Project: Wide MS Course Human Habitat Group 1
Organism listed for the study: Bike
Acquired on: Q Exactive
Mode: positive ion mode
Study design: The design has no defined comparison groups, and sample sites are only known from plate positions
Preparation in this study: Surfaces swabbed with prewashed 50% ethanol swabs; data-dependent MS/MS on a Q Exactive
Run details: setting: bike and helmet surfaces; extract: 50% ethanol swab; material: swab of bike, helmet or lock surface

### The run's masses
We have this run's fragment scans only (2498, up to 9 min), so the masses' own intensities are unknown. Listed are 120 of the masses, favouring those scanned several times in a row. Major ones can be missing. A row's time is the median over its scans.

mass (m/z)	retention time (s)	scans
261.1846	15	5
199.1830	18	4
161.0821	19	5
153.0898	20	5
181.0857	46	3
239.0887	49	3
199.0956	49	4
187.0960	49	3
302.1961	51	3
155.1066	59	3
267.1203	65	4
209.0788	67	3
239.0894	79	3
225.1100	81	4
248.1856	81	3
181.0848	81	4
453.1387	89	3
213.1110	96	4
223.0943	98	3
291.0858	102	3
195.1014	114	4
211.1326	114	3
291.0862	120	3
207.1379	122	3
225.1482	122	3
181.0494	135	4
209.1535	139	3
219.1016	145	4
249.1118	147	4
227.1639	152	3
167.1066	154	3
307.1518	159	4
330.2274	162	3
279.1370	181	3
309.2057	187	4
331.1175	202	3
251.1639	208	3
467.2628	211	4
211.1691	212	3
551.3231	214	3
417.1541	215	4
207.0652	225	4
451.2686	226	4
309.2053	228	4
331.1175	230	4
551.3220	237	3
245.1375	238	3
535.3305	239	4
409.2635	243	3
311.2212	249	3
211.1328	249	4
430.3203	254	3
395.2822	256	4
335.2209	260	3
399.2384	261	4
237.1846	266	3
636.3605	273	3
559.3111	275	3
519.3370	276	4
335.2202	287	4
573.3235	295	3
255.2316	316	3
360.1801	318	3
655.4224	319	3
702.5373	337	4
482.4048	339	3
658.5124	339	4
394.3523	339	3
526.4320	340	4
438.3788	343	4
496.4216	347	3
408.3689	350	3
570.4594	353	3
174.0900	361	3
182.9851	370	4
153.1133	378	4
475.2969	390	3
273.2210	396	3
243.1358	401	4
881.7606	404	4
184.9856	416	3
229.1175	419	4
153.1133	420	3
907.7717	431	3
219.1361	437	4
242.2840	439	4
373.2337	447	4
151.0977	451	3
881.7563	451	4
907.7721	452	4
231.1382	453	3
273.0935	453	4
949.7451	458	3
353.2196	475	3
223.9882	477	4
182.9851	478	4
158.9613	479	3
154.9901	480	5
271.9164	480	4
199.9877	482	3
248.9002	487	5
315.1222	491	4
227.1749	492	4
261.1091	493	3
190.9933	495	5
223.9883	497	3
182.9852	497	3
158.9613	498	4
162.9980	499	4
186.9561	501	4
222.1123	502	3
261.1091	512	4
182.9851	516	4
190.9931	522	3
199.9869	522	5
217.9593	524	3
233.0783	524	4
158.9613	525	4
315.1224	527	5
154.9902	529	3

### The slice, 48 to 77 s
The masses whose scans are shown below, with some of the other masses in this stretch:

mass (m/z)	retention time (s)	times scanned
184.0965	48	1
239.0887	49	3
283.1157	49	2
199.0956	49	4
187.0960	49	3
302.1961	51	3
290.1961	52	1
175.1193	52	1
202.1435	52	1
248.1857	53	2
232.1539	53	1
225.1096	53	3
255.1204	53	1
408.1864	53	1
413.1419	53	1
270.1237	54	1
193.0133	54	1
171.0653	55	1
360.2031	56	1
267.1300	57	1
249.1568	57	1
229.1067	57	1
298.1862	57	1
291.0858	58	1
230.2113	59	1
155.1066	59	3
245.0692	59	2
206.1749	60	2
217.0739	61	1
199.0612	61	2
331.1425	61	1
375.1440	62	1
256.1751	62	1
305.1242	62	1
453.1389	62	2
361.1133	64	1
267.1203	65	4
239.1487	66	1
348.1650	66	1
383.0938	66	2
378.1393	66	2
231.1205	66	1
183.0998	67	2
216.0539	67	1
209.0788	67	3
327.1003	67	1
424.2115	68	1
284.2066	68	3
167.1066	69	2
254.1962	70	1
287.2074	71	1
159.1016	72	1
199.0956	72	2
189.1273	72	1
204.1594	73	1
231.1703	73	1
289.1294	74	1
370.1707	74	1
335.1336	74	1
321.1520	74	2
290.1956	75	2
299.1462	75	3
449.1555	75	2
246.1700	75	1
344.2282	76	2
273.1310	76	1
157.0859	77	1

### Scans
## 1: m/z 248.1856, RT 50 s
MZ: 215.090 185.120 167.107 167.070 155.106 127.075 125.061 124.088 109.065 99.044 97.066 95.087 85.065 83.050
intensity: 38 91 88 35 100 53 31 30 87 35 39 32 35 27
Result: Likely formula C12H22O4 ([M+NH4]+, ion C12H26NO4+).

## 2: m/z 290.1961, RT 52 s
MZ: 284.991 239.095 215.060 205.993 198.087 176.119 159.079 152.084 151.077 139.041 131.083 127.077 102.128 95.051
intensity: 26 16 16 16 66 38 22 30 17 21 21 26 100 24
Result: Ion formula probably C14H28NO5+.

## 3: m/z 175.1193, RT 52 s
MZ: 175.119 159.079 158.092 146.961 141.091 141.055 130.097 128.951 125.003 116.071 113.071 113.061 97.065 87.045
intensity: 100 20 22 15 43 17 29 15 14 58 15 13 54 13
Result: [M+H]+ of C6H14N4O2; probably Arginine, NC(N)=NCCCC(N)C(=O)O or a near isomer.

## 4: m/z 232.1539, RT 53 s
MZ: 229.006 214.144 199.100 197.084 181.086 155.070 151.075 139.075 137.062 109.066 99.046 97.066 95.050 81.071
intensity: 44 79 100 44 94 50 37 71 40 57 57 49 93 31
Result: Ion formula probably C11H22NO4+. Much of the strong signal is not assigned to this ion.

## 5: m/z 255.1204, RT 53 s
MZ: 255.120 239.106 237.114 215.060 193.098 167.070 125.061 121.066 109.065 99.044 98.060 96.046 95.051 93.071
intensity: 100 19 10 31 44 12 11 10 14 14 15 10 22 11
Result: Ion formula probably C11H20NaO5+. The call may need more than this one scan.

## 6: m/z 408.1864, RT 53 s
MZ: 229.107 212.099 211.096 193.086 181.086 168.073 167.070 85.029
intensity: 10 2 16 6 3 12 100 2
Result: [M+NH4]+ of C17H26O10; a weak lead is COc1cc(CC(O)CO)cc(OC)c1OC1OC(CO)C(O)C(O)C1O or something close to it.
Assigned peaks:
- 229.107 C11H17O5+ (loss of C6H13NO5)
- 211.096 C11H15O4+ (loss of C6H15NO6)
- 193.086 C11H13O3+
- 167.070 C9H11O3+

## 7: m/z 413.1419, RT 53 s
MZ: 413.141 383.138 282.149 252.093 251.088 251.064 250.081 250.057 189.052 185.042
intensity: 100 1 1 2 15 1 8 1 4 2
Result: Elutes with scan 6, and together they fit one molecule, C17H26O10, as [M+NH4]+ there and [M+Na]+ here. So this ion is probably C17H26NaO10+.
Assigned peaks:
- 413.141 C17H26NaO10+ (precursor)
- 251.088 C11H16NaO5+ (loss of C6H10O5)
- 250.081 C11H15NaO5+•
- 189.052 C9H10NaO3+
- 185.042 C6H10NaO5+
Chance of each structure for C17H26O10 [M+Na]+:
- COc1cc(CC(O)CO)cc(OC)c1OC1OC(CO)C(O)C(O)C1O (0.48)
- none of these (0.52)

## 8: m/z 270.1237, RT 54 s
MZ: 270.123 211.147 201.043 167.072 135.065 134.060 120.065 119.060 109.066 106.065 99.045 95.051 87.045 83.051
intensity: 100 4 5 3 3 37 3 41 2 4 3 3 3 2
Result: Likely formula C15H15N3O2 ([M+H]+, ion C15H16N3O2+). This scan alone may not settle the call.
Assigned peaks:
- 270.123 C15H16N3O2+ (precursor)
- 134.060 C8H8NO+ (loss of C7H8N2O)
- 119.060 C7H7N2+ (loss of C8H9NO2)
- 106.065 C7H8N+ (loss of C8H8N2O2)

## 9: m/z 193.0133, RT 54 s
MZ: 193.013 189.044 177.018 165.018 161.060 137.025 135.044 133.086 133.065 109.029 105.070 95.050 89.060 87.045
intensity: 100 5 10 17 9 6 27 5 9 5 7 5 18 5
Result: Ion formula probably C9H5O5+. The call may need more than this one scan.

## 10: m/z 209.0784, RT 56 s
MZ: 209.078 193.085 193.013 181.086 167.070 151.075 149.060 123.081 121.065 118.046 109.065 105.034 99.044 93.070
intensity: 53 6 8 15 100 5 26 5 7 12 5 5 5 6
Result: Likely formula C9H14O4 ([M+Na]+, ion C9H14NaO4+). Another ion of the same compound would help confirm this.
Assigned peaks:
- 209.078 C9H14NaO4+ (precursor)
- 167.070 C9H11O3+
- 151.075 C9H11O2+
- 149.060 C9H9O2+
- 121.065 C8H9O+
- 109.065 C7H9O+ (loss of C2H5NaO3)
- 105.034 C7H5O+
- 99.044 C5H7O2+ (loss of C4H7NaO2)
- 93.070 C7H9+ (loss of C2H5NaO4)

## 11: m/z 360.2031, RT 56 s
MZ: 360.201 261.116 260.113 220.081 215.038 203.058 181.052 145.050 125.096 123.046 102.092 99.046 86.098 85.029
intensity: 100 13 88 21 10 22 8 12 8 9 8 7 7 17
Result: Small ions: 145.050 C6H9O4+, 102.092 C5H12NO+, 85.029 C4H5O2+. No confident formula. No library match.

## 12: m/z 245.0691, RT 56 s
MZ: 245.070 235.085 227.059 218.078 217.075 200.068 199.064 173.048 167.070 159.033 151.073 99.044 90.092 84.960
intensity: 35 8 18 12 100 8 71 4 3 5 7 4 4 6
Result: Likely metal adduct ion.

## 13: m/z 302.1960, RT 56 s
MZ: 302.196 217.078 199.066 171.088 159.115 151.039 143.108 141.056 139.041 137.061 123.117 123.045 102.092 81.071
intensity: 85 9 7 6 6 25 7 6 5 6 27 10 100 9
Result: Tentatively CC1(C)CC(OC(=O)CCC(=O)O)CC(C)(C)N1CCO (C15H27NO5, [M+H]+). This scan alone may not settle the call.
Assigned peaks:
- 302.196 C15H28NO5+ (precursor)
- 151.039 C8H7O3+
- 123.117 C9H15+ (loss of C6H13NO5)
- 123.045 C7H7O2+
- 102.092 C5H12NO+
Chance of each structure for C15H27NO5 [M+H]+:
- CC1(C)CC(OC(=O)CCC(=O)O)CC(C)(C)N1CCO (0.60)
- CC1(C)CC(O)CC(C)(C)N1CCOC(=O)CCC(=O)O (0.04)
- CCON1C(C)(C)CC(OC(=O)CCC(=O)O)CC1(C)C (0.03)
- CC(O)N1C(C)(C)CC(OC(=O)CCC(=O)O)CC1(C)C (0.03)
- none of these (0.30)

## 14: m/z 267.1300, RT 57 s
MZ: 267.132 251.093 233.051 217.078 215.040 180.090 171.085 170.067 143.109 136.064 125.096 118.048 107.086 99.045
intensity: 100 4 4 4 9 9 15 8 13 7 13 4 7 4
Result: Small ions: 107.086 C8H11+. No confident formula. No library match.

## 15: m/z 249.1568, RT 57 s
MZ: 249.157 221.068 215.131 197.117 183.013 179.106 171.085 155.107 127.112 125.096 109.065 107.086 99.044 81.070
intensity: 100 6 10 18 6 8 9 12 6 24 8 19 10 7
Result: Composition C12H22N2NaO2+; not identified further. This scan alone may not settle the call.
Assigned peaks:
- 249.157 C12H22N2NaO2+ (precursor)
- 179.106 C11H15O2+
- 155.107 C9H15O2+ (loss of C3H7N2Na)
- 127.112 C8H15O+ (loss of C4H7N2NaO)
- 109.065 C7H9O+ (loss of C5H13N2NaO)
- 107.086 C8H11+ (loss of C4H11N2NaO2)
- 99.044 C5H7O2+ (loss of C7H15N2Na)
- 81.070 C6H9+ (loss of C6H13N2NaO2)

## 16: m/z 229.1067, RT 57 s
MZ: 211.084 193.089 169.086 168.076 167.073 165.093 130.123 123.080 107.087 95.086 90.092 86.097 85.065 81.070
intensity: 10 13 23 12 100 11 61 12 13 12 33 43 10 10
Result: Losses from the precursor: C2H4O2 to 169.086. Small ions: 95.086 C7H11+, 90.092 C4H12NO+, 86.097 C5H12N+, 85.065 C5H9O+, 81.070 C6H9+. No confident formula. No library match.

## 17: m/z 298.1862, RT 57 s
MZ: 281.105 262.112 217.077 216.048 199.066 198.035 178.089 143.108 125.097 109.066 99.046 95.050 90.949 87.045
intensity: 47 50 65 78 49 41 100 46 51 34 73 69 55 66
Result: Ion formula probably C12H28NO7+. This scan alone may not settle the call.

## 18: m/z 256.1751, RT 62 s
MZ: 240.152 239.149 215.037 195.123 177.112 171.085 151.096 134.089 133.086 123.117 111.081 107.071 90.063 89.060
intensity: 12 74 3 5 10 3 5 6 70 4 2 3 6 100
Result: [M+NH4]+ of C10H22O6, probably pentaethylene glycol, OCCOCCOCCOCCOCCO. Likely class: Organooxygen compounds.
Assigned peaks:
- 239.149 C10H23O6+ (loss of NH3)
- 195.123 C8H19O5+ (loss of C2H7NO)
- 177.112 C8H17O4+
- 151.096 C6H15O4+ (loss of C4H11NO2)
- 123.117 C9H15+
- 89.060 C4H9O2+
Chance of each structure for C10H22O6 [M+NH4]+:
- pentaethylene glycol, OCCOCCOCCOCCOCCO (0.90)
- none of these (0.10)

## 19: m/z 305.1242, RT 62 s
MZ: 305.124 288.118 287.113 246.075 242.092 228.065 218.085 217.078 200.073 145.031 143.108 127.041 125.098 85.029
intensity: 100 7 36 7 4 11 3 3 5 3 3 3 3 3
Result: Likely formula C14H16N4O4 ([M+H]+, ion C14H17N4O4+).
Assigned peaks:
- 305.124 C14H17N4O4+ (precursor)
- 287.113 C14H15N4O3+ (loss of H2O)
- 246.075 C13H12NO4+ (loss of CH5N3)
- 242.092 C13H12N3O2+ (loss of CH5NO2)
- 228.065 C13H10NO3+ (loss of CH7N3O)
- 85.029 C4H5O2+

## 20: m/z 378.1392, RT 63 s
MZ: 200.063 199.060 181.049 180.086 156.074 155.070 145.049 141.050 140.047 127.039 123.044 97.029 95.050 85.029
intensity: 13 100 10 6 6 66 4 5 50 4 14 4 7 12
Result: Glucosyringic acid, COc1cc(C(=O)O)cc(OC)c1OC1OC(CO)C(O)C(O)C1O or a close isomer (C15H20O10, [M+NH4]+). Likely class: Tannins.
Assigned peaks:
- 199.060 C9H11O5+ (loss of C6H13NO5)
- 181.049 C9H9O4+ (loss of C6H15NO6)
- 180.086 C6H14NO5+ (loss of C9H10O5)
- 155.070 C8H11O3+
- 145.049 C6H9O4+
- 140.047 C7H8O3+•
- 123.044 C7H7O2+
- 97.029 C5H5O2+
- 95.050 C6H7O+
- 85.029 C4H5O2+
Chance of each structure for C15H20O10 [M+NH4]+:
- Glucosyringic acid, COc1cc(C(=O)O)cc(OC)c1OC1OC(CO)C(O)C(O)C1O (0.40)
- Benzoic acid + 1O, 2MeO, O-Hex, COc1cc(C(=O)OC2OC(CO)C(O)C(O)C2O)cc(OC)c1O (0.12)
- none of these (0.48)

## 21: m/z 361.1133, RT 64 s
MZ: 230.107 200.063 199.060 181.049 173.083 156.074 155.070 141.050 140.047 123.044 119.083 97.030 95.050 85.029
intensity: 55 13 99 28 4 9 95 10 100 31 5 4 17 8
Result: Comes out with scan 20, and the two masses fit one molecule, C15H20O10, as [M+NH4]+ there and [M+H]+ here. So this ion is probably C15H21O10+.
Assigned peaks:
- 199.060 C9H11O5+ (loss of C6H10O5)
- 181.049 C9H9O4+ (loss of C6H12O6)
- 155.070 C8H11O3+
- 140.047 C7H8O3+•
- 123.044 C7H7O2+
- 95.050 C6H7O+
- 85.029 C4H5O2+
Chance of each structure for C15H20O10 [M+H]+:
- Benzoic acid + 1O, 2MeO, O-Hex, COc1cc(C(=O)OC2OC(CO)C(O)C(O)C2O)cc(OC)c1O (0.29)
- Glucosyringic acid, COc1cc(C(=O)O)cc(OC)c1OC1OC(CO)C(O)C(O)C1O (0.13)
- none of these (0.58)

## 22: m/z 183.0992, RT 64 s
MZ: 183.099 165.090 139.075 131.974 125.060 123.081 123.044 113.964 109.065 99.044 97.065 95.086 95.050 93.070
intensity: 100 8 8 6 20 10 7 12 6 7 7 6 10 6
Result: Formula only (level 4): C6H10N6O, [M+H]+.

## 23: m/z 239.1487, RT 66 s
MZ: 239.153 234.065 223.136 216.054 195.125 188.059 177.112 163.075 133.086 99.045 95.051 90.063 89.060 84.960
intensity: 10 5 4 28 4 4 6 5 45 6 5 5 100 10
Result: Comes out with scan 18, and together they fit one molecule, C10H22O6, as [M+NH4]+ there and [M+H]+ here. So this ion is probably C10H23O6+.
Assigned peaks:
- 177.112 C8H17O4+ (loss of C2H6O2)
- 99.045 C5H7O2+
- 89.060 C4H9O2+ (loss of C6H14O4)

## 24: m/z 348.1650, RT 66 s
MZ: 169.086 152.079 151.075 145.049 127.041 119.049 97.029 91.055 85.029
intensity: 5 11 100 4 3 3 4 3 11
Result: [M+NH4]+ of C15H22O8. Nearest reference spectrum Homovanillyl alcohol 4-O-glucoside, COc1cc(CCO)ccc1OC1OC(CO)C(O)C(O)C1O; the fit is partial, so an isomer is as likely.
Assigned peaks:
- 169.086 C9H13O3+ (loss of C6H13NO5)
- 151.075 C9H11O2+ (loss of C6H15NO6)
- 145.049 C6H9O4+
- 119.049 C8H7O+
- 91.055 C7H7+
- 85.029 C4H5O2+

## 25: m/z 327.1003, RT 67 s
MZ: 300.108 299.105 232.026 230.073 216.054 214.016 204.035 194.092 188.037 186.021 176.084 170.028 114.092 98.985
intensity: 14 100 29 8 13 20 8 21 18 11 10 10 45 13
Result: Losses from the precursor: CO to 299.105. Small ions: 114.092 C6H12NO+. No confident formula. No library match.

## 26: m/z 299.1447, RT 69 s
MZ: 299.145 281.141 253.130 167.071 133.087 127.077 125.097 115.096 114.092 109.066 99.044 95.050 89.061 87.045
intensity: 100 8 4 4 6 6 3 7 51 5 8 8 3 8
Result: Small ions: 167.071 C9H11O3+, 99.044 C5H7O2+. No confident formula. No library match.

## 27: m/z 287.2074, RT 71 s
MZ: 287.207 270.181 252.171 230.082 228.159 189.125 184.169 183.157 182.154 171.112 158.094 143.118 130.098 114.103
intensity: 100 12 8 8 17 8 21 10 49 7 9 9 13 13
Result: Ion formula probably C13H27N4O3+.
Assigned peaks:
- 287.207 C13H27N4O3+ (precursor)
- 270.181 C13H24N3O3+ (loss of NH3)
- 252.171 C13H22N3O2+ (loss of H2O + NH3)
- 228.159 C12H22NO3+ (loss of CH5N3)
- 189.125 C11H15N3+•
- 184.169 C11H22NO+ (loss of C2H5N3O2)
- 182.154 C11H20NO+ (loss of C2H7N3O2)
- 171.112 C8H15N2O2+ (loss of C5H12N2O)
- 143.118 C7H15N2O+ (loss of C6H12N2O2)
- 130.098 C5H12N3O+ (loss of C8H15NO2)
- 114.103 C5H12N3+ (loss of C8H15NO3)

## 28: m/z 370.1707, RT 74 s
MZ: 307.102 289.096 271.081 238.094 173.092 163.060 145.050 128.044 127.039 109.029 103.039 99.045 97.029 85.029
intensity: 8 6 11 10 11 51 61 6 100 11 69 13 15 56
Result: Likely formula C14H24O10 ([M+NH4]+, ion C14H28NO10+). Likely class: Saccharolipids.
Assigned peaks:
- 307.102 C12H19O9+
- 271.081 C12H15O7+
- 163.060 C6H11O5+
- 145.050 C6H9O4+
- 127.039 C6H7O3+
- 109.029 C6H5O2+
- 103.039 C4H7O3+
- 99.045 C5H7O2+
- 97.029 C5H5O2+
- 85.029 C4H5O2+
Chance of each structure for C14H24O10 [M+NH4]+:
- CCOC1OC(COC(=O)CC(C)(O)CC(=O)O)C(O)C(O)C1O (0.23)
- CCOC1OC(CO)C(OC(=O)CC(C)(O)CC(=O)O)C(O)C1O (0.07)
- none of these (0.70)

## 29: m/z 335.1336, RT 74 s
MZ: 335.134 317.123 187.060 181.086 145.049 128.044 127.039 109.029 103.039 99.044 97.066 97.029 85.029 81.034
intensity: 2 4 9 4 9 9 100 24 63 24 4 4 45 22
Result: Elutes with scan 28, and together they fit one molecule, C14H24O10, as [M+NH4]+ there and [M+H-H2O]+ here. That would make the ion C14H23O9+.
Assigned peaks:
- 335.134 C14H23O9+ (precursor)
- 187.060 C8H11O5+ (loss of C6H12O4)
- 181.086 C10H13O3+ (loss of C4H10O6)
- 145.049 C6H9O4+ (loss of C8H14O5)
- 127.039 C6H7O3+
- 109.029 C6H5O2+
- 103.039 C4H7O3+
- 99.044 C5H7O2+
- 85.029 C4H5O2+
- 81.034 C5H5O+

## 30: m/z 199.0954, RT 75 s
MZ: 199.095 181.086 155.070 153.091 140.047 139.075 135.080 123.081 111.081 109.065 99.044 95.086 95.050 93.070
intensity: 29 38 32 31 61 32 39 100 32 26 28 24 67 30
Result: Likely formula C10H14O4 ([M+H]+, ion C10H15O4+).
Assigned peaks:
- 199.095 C10H15O4+ (precursor)
- 181.086 C10H13O3+ (loss of H2O)
- 155.070 C8H11O3+ (loss of C2H4O)
- 153.091 C9H13O2+ (loss of CH2O2)
- 140.047 C7H8O3+•
- 139.075 C8H11O2+ (loss of C2H4O2)
- 111.081 C7H11O+ (loss of C3H4O3)
- 109.065 C7H9O+ (loss of C3H6O3)
- 99.044 C5H7O2+ (loss of C5H8O2)
- 95.086 C7H11+ (loss of C3H4O4)
- 95.050 C6H7O+ (loss of C4H8O3)
- 93.070 C7H9+ (loss of C3H6O4)

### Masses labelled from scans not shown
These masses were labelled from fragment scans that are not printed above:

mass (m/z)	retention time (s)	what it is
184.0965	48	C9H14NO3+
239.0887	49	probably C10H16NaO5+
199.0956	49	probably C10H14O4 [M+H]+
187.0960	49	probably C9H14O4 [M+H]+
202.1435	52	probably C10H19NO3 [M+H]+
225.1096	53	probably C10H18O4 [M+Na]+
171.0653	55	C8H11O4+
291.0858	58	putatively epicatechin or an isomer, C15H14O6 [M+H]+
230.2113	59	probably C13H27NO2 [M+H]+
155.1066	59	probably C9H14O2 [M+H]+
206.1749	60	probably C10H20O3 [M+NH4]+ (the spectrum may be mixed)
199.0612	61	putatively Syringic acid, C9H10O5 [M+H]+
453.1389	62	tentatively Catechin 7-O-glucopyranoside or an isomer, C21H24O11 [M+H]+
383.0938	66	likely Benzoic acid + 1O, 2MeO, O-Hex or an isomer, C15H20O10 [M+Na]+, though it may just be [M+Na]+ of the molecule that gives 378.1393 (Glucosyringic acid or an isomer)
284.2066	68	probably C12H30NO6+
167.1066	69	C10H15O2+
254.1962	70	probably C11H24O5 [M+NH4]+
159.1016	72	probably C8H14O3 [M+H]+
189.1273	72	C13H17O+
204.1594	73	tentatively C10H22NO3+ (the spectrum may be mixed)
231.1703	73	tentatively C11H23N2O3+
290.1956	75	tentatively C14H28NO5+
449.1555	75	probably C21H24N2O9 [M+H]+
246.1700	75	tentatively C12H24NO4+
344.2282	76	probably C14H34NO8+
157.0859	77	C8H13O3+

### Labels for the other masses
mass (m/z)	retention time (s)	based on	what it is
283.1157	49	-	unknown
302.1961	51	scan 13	tentatively CC1(C)CC(OC(=O)CCC(=O)O)CC(C)(C)N1CCO, C15H27NO5 [M+H]+, usually a lab contaminant
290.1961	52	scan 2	tentatively C14H28NO5+
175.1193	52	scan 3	likely Arginine or an isomer, C6H14N4O2 [M+H]+
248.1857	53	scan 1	probably C12H22O4 [M+NH4]+
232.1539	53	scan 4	tentatively C11H22NO4+ (the spectrum may be mixed)
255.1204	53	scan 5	tentatively C11H20NaO5+
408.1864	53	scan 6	tentatively COc1cc(CC(O)CO)cc(OC)c1OC1OC(CO)C(O)C(O)C1O or an isomer, C17H26O10 [M+NH4]+
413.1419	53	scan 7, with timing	probably [M+Na]+ of the molecule that gives 408.1864 (tentatively COc1cc(CC(O)CO)cc(OC)c1OC1OC(CO)C(O)C(O)C1O or an isomer)
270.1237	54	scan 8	probably C15H15N3O2 [M+H]+
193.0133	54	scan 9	tentatively C9H5O5+
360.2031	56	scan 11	unknown
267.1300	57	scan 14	unknown
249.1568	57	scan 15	probably C12H22N2NaO2+
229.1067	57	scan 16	unknown
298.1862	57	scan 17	tentatively C12H28NO7+
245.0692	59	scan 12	probably a metal adduct ion
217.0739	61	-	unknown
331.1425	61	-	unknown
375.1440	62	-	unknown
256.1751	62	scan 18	likely pentaethylene glycol, C10H22O6 [M+NH4]+, usually a lab contaminant
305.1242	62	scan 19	probably C14H16N4O4 [M+H]+
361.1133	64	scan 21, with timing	probably [M+H]+ of the molecule that gives 378.1393 (Glucosyringic acid or an isomer)
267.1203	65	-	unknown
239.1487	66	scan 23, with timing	probably [M+H]+ of the molecule that gives 256.1751 (likely pentaethylene glycol), usually a lab contaminant
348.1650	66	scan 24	tentatively Homovanillyl alcohol 4-O-glucoside or an isomer, C15H22O8 [M+NH4]+
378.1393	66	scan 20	Glucosyringic acid or an isomer, C15H20O10 [M+NH4]+
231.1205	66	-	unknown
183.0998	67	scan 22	probably C6H10N6O [M+H]+
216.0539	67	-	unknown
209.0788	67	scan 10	probably C9H14O4 [M+Na]+
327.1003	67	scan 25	unknown
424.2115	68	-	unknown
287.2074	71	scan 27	tentatively C13H27N4O3+
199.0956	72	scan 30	probably C10H14O4 [M+H]+
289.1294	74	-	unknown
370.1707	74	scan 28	probably C14H24O10 [M+NH4]+
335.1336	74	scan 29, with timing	probably [M+H-H2O]+ of the molecule that gives 370.1707 (C14H24O10)
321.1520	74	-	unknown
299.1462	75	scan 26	unknown
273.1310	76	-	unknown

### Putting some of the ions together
- At 53 s, 2 masses probably come from one molecule, tentatively COc1cc(CC(O)CO)cc(OC)c1OC1OC(CO)C(O)C(O)C1O or an isomer (C17H26O10): 408.1864 [M+NH4]+ and 413.1419 [M+Na]+.
- At 62 s, 2 masses probably come from one molecule, likely pentaethylene glycol (C10H22O6), usually a lab contaminant: 256.1751 [M+NH4]+ and 239.1487 [M+H]+.
- At 66 s, 2 masses probably come from one molecule, Glucosyringic acid or an isomer (C15H20O10): 378.1393 [M+NH4]+ and 361.1133 [M+H]+.
- At 74 s, 2 masses probably come from one molecule, C14H24O10: 370.1707 [M+NH4]+ and 335.1336 [M+H-H2O]+.